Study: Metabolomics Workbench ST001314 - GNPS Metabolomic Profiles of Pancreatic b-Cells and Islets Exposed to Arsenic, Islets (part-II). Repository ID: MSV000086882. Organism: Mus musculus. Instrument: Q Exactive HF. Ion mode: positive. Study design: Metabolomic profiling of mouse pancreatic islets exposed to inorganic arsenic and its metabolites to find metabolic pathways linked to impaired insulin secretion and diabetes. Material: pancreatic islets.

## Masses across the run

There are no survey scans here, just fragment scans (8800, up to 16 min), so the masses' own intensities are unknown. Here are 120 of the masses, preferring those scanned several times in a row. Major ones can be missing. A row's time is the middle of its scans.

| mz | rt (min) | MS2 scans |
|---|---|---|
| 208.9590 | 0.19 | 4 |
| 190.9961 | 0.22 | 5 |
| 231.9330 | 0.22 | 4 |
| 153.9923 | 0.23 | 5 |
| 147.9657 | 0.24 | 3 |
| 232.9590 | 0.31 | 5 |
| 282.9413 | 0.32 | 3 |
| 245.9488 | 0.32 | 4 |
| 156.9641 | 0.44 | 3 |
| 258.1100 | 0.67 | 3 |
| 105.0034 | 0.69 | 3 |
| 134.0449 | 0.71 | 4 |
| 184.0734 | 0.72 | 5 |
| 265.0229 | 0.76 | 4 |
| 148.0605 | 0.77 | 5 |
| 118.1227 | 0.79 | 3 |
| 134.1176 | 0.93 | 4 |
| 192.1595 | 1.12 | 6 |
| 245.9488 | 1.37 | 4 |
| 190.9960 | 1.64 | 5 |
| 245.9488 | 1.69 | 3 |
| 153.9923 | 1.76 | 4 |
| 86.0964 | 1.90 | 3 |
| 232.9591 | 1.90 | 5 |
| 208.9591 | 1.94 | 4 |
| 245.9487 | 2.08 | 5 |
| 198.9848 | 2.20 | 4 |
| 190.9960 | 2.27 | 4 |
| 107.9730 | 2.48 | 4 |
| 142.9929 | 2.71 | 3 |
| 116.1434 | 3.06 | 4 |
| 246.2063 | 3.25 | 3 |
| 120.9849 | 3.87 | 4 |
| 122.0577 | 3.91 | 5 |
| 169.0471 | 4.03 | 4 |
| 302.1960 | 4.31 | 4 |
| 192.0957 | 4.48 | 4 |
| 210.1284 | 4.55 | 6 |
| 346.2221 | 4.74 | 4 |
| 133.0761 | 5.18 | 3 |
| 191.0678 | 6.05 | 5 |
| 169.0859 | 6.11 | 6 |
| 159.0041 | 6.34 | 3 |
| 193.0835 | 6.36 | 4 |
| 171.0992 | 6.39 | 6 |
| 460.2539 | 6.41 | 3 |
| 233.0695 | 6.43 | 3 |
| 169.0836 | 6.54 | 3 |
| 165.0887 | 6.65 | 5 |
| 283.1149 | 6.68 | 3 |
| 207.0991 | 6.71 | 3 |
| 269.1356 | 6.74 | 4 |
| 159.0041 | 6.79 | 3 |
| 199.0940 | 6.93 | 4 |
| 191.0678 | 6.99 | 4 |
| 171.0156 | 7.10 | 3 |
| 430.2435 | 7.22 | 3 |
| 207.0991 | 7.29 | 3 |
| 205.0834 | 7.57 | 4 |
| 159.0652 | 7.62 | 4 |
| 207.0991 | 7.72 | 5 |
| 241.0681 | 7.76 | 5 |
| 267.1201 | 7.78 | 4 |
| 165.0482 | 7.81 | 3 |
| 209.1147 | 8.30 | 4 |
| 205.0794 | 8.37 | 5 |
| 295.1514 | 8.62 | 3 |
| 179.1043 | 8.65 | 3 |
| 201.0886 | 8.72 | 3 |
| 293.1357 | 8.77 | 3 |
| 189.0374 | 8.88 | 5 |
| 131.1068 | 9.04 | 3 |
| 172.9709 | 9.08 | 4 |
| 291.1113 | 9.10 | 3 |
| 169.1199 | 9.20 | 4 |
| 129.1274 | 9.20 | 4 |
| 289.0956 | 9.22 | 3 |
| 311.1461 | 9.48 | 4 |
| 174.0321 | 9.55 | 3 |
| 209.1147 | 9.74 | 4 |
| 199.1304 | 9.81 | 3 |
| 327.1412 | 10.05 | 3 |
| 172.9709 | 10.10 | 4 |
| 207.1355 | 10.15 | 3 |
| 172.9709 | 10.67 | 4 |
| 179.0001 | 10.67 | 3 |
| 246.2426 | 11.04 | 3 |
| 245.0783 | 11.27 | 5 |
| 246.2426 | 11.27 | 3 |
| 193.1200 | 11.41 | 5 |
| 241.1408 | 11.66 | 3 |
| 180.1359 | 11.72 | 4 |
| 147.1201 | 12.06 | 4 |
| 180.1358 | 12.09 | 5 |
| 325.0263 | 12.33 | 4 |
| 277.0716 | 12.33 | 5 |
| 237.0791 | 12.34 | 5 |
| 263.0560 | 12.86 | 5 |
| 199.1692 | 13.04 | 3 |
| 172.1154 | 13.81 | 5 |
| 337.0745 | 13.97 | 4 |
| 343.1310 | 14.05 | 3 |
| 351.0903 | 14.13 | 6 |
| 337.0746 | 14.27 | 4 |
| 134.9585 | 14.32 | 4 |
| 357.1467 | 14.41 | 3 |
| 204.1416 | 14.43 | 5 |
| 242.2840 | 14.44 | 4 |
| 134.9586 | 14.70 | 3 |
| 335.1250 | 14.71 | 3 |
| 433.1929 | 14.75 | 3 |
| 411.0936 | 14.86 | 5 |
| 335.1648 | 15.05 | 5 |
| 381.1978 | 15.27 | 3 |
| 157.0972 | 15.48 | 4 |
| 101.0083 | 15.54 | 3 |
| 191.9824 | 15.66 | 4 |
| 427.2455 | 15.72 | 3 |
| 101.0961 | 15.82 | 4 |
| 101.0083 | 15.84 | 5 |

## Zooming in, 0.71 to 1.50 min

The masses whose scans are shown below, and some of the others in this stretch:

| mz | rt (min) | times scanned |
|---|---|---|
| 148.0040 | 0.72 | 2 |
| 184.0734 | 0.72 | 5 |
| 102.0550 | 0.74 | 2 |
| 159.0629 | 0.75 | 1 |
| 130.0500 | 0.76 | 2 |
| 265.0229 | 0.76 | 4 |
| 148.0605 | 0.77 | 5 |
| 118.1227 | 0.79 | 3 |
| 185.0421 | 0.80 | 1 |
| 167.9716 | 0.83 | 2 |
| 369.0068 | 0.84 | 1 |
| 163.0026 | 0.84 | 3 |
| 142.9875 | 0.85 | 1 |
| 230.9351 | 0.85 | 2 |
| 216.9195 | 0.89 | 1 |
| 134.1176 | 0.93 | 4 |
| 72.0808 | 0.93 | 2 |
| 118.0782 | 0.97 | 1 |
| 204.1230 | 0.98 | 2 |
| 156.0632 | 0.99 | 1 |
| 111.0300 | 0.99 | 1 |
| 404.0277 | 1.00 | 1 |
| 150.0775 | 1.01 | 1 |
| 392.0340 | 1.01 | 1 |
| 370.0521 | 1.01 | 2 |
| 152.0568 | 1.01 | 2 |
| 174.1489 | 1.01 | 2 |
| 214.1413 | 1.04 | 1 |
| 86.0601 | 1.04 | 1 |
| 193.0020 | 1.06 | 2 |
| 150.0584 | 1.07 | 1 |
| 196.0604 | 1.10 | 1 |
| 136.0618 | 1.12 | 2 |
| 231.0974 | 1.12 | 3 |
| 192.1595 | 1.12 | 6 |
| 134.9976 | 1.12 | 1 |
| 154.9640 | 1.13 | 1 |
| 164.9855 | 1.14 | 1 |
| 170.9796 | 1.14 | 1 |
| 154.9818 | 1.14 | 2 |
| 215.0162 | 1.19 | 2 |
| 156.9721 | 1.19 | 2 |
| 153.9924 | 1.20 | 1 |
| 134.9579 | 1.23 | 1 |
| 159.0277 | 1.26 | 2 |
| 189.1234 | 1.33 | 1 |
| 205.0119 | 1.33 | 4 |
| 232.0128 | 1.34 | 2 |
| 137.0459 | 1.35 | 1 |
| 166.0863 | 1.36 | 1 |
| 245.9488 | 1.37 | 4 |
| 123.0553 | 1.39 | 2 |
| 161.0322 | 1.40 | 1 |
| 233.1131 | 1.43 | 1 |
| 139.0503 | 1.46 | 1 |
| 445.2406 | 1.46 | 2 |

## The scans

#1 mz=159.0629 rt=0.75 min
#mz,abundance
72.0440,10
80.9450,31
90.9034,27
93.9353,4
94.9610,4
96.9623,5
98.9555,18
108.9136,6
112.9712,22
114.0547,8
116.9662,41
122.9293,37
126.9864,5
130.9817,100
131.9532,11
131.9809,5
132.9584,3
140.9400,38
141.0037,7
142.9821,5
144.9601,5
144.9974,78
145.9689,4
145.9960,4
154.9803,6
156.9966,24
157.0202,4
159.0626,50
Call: No confident match or formula.

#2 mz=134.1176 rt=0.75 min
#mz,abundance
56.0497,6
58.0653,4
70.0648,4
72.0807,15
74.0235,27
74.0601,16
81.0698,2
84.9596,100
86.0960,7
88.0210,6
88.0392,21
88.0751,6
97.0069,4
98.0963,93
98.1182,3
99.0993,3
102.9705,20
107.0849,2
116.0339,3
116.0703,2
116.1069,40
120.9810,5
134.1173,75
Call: Losses from the precursor: H2O to 116.1069, 2 H2O to 98.0963. Assigned ions: 116.1069 C6H14NO+, 98.0963 C6H12N+, 74.0601 C3H8NO+, 72.0807 C4H10N+. Likely formula C6H15NO2 ([M+H]+, ion C6H16NO2+).

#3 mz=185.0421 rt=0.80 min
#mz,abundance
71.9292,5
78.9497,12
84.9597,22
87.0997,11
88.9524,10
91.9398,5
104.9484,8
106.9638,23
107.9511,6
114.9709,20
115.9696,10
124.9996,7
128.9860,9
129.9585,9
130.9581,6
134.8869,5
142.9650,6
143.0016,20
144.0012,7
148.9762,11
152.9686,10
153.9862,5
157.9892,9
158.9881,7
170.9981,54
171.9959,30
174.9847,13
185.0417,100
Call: Ion formula probably C6H10NaO5+. This ion alone may not settle the call. Some main peaks are unassigned, so the spectrum may be mixed.

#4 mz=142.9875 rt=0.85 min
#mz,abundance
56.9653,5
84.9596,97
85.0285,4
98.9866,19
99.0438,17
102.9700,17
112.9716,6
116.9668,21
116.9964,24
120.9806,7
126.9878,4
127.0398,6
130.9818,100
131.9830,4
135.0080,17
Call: Likely inorganic or metal-containing ion. Confidence 0.80.

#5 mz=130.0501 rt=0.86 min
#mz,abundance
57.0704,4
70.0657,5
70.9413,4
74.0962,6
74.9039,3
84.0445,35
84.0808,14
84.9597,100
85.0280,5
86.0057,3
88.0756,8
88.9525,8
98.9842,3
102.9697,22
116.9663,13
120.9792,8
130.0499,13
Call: Losses from the precursor: CH2O2 to 84.0445. The ion is C5H8NO3+. Some main peaks are unassigned, so the spectrum may be mixed.

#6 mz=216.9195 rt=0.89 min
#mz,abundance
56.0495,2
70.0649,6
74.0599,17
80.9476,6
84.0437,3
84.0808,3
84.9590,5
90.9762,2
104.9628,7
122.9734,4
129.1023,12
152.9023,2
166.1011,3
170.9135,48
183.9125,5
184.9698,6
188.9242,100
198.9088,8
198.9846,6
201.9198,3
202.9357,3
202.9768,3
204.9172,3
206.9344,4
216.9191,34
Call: Likely inorganic or metal-containing ion. Confidence 0.65.

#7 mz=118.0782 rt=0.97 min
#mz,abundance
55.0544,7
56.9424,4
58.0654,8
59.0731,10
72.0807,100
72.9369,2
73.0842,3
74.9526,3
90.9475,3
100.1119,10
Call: No confident match or formula.

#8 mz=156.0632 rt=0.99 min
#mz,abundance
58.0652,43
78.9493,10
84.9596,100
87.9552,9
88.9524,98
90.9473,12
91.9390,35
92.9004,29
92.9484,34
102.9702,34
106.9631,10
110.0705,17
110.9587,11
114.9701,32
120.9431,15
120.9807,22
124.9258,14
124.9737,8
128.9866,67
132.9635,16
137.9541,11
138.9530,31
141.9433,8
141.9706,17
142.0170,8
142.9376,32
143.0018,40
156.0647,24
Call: Likely inorganic or metal-containing ion. Confidence 0.80.

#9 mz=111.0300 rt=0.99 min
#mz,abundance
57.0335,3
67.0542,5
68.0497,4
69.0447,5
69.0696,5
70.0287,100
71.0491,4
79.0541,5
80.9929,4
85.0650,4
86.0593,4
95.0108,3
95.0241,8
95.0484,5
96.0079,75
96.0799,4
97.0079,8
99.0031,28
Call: Not annotated.

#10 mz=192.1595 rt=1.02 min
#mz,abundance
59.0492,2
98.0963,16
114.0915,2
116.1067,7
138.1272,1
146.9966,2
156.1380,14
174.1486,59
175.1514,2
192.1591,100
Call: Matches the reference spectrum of Triisopropanolamine. Formula C9H21NO3, ion [M+H]+, structure CC(O)CN(CC(C)O)CC(C)O.

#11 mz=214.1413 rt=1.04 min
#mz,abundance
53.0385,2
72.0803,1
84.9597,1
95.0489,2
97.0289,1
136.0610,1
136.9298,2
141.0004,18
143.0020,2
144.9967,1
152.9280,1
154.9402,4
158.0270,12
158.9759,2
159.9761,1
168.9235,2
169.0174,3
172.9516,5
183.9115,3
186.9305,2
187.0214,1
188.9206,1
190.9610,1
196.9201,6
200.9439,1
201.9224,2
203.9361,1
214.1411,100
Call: Appears at about the same time as scan 10, and together they fit one molecule, C9H21NO3, as [M+H]+ there and [M+Na]+ here. That would make the ion C9H21NNaO3+.

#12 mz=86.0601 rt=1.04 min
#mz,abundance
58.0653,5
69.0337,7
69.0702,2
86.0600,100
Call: Losses from the precursor: NH3 to 69.0337, CO to 58.0653. Peaks explained: 69.0337 C4H5O+, 58.0653 C3H8N+. Likely formula C4H7NO ([M+H]+, ion C4H8NO+). Confidence 0.89.
Chance of each structure: 2-Pyrrolidinone, OC1=NCCC1 as [M+H]+ 0.30 | gamma-Aminobutyric acid, NCCCC(=O)O as [M+H-H2O]+ 0.03 | something else 0.67

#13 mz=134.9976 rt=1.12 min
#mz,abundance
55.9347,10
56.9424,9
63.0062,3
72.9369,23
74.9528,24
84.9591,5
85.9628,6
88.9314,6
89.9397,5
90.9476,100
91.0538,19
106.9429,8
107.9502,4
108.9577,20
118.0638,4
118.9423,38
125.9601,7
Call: Likely inorganic or metal-containing ion. Confidence 0.80.

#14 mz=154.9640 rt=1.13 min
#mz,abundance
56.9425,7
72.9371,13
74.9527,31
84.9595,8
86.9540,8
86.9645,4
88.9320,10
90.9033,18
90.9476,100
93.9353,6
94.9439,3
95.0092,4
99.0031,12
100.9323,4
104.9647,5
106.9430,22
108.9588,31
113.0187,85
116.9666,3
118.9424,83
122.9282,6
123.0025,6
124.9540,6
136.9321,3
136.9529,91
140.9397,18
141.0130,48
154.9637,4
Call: Likely inorganic or metal-containing ion. Confidence 0.80.

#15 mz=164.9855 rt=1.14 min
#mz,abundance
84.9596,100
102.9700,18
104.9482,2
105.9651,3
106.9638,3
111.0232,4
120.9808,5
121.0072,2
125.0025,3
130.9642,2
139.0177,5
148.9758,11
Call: Likely inorganic or metal-containing ion. Confidence 0.80.

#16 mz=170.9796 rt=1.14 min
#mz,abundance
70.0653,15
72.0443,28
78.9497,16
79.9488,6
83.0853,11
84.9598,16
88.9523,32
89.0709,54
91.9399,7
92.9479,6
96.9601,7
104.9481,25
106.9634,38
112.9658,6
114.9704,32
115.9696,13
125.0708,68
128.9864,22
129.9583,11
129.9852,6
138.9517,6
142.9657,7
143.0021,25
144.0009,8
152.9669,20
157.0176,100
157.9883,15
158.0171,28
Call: Likely inorganic or metal-containing ion. Confidence 0.80.

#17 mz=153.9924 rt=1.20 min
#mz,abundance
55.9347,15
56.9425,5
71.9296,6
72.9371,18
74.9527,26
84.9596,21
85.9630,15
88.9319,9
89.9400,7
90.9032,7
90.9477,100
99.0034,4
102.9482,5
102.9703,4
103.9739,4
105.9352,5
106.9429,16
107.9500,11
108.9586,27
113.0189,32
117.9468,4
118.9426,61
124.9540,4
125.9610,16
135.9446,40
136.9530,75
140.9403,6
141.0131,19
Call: Likely inorganic or metal-containing ion. Confidence 0.80.

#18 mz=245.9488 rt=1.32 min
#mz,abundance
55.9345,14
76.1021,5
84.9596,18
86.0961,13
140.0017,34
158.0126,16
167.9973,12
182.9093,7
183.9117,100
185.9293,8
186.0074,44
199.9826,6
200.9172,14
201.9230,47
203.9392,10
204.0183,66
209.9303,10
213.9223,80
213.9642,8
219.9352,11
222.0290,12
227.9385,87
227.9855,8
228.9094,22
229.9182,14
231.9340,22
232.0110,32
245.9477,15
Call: Likely inorganic or metal-containing ion. Confidence 0.80.

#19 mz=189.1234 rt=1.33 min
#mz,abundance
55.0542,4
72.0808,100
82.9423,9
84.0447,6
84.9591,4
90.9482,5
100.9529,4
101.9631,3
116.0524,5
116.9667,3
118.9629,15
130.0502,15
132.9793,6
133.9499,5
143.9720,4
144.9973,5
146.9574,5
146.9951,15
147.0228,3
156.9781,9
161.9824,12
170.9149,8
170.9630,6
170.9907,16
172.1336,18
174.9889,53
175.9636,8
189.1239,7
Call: Losses from the precursor: C3H9N to 130.0502. Likely formula C8H16N2O3 ([M+H]+, ion C8H17N2O3+).

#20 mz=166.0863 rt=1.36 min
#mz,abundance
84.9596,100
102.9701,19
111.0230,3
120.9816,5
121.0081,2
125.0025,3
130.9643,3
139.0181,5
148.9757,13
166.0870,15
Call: The ion is C9H12NO2+. Some main peaks are unassigned, so the spectrum may be mixed.

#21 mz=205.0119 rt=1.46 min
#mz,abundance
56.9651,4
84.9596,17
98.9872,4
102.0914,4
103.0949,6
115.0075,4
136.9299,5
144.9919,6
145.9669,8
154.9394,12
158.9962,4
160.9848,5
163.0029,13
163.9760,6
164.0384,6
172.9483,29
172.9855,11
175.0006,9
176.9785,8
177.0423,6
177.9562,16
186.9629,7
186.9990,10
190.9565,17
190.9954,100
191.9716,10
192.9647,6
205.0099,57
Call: Likely inorganic or metal-containing ion. Confidence 0.80.

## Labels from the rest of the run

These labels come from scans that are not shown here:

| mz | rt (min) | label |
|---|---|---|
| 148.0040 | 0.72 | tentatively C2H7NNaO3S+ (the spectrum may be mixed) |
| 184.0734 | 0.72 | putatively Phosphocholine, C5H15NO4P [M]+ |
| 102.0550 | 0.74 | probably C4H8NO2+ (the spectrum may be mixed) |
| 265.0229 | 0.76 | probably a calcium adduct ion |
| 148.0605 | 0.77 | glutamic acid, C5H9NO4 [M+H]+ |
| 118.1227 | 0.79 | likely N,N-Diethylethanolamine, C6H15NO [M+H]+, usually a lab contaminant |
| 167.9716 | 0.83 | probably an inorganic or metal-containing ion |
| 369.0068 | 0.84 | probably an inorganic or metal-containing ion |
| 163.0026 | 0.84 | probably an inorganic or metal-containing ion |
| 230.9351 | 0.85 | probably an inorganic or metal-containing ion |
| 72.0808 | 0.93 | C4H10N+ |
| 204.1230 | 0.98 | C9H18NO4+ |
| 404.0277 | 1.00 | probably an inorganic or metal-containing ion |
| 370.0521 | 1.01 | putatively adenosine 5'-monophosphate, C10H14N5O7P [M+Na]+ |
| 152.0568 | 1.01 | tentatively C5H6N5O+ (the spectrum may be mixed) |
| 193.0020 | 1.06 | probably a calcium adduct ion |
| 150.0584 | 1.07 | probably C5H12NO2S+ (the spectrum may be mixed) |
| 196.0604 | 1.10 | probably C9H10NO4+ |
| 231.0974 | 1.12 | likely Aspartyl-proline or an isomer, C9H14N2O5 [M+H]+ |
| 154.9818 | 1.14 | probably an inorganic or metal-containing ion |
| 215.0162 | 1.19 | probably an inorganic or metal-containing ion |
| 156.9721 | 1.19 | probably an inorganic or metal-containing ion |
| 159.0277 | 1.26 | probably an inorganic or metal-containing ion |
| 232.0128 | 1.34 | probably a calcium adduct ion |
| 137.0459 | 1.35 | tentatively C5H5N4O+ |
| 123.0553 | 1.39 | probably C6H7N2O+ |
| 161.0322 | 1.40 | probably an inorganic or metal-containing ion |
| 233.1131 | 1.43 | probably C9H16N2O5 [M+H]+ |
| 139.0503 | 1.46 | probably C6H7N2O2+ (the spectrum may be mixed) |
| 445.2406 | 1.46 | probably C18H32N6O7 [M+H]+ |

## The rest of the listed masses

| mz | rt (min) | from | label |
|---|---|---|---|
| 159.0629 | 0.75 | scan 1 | no label |
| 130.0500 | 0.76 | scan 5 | probably C5H8NO3+ (the spectrum may be mixed) |
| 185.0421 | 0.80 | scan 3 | tentatively C6H10NaO5+ (the spectrum may be mixed) |
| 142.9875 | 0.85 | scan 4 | probably an inorganic or metal-containing ion |
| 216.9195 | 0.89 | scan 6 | probably an inorganic or metal-containing ion |
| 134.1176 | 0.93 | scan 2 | probably C6H15NO2 [M+H]+ |
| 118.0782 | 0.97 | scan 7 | no label |
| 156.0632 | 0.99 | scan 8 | probably an inorganic or metal-containing ion |
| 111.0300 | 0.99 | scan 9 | no label |
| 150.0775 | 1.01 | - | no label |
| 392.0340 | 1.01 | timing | probably [M+2Na-H]+ of the molecule that gives 370.0521 (putatively adenosine 5'-monophosphate) |
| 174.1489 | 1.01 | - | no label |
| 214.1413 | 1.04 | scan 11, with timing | probably [M+Na]+ of the molecule that gives 192.1595 (putatively Triisopropanolamine), usually a lab contaminant |
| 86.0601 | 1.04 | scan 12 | probably C4H7NO [M+H]+ |
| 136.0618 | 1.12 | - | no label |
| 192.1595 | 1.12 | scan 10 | putatively Triisopropanolamine, C9H21NO3 [M+H]+, usually a lab contaminant |
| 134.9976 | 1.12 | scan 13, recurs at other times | probably an inorganic or metal-containing ion (perhaps background, or a peak's tail) |
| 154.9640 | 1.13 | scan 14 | probably an inorganic or metal-containing ion |
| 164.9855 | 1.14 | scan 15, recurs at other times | probably an inorganic or metal-containing ion (perhaps background, or a peak's tail) |
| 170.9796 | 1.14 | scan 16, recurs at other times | probably an inorganic or metal-containing ion (perhaps background, or a peak's tail) |
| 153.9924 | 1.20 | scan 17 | probably an inorganic or metal-containing ion |
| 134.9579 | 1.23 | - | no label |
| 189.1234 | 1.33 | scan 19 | probably C8H16N2O3 [M+H]+ |
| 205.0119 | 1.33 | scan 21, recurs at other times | probably an inorganic or metal-containing ion (perhaps background, or a peak's tail) |
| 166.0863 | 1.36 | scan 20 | probably C9H12NO2+ (the spectrum may be mixed) |
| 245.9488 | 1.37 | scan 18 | probably an inorganic or metal-containing ion |

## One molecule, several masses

- At 1.01 min, 2 masses probably come from one molecule, putatively adenosine 5'-monophosphate (C10H14N5O7P): 370.0521 [M+Na]+ and 392.0340 [M+2Na-H]+.
- At 1.12 min, 2 masses probably come from one molecule, putatively Triisopropanolamine (C9H21NO3), usually a lab contaminant: 192.1595 [M+H]+ and 214.1413 [M+Na]+.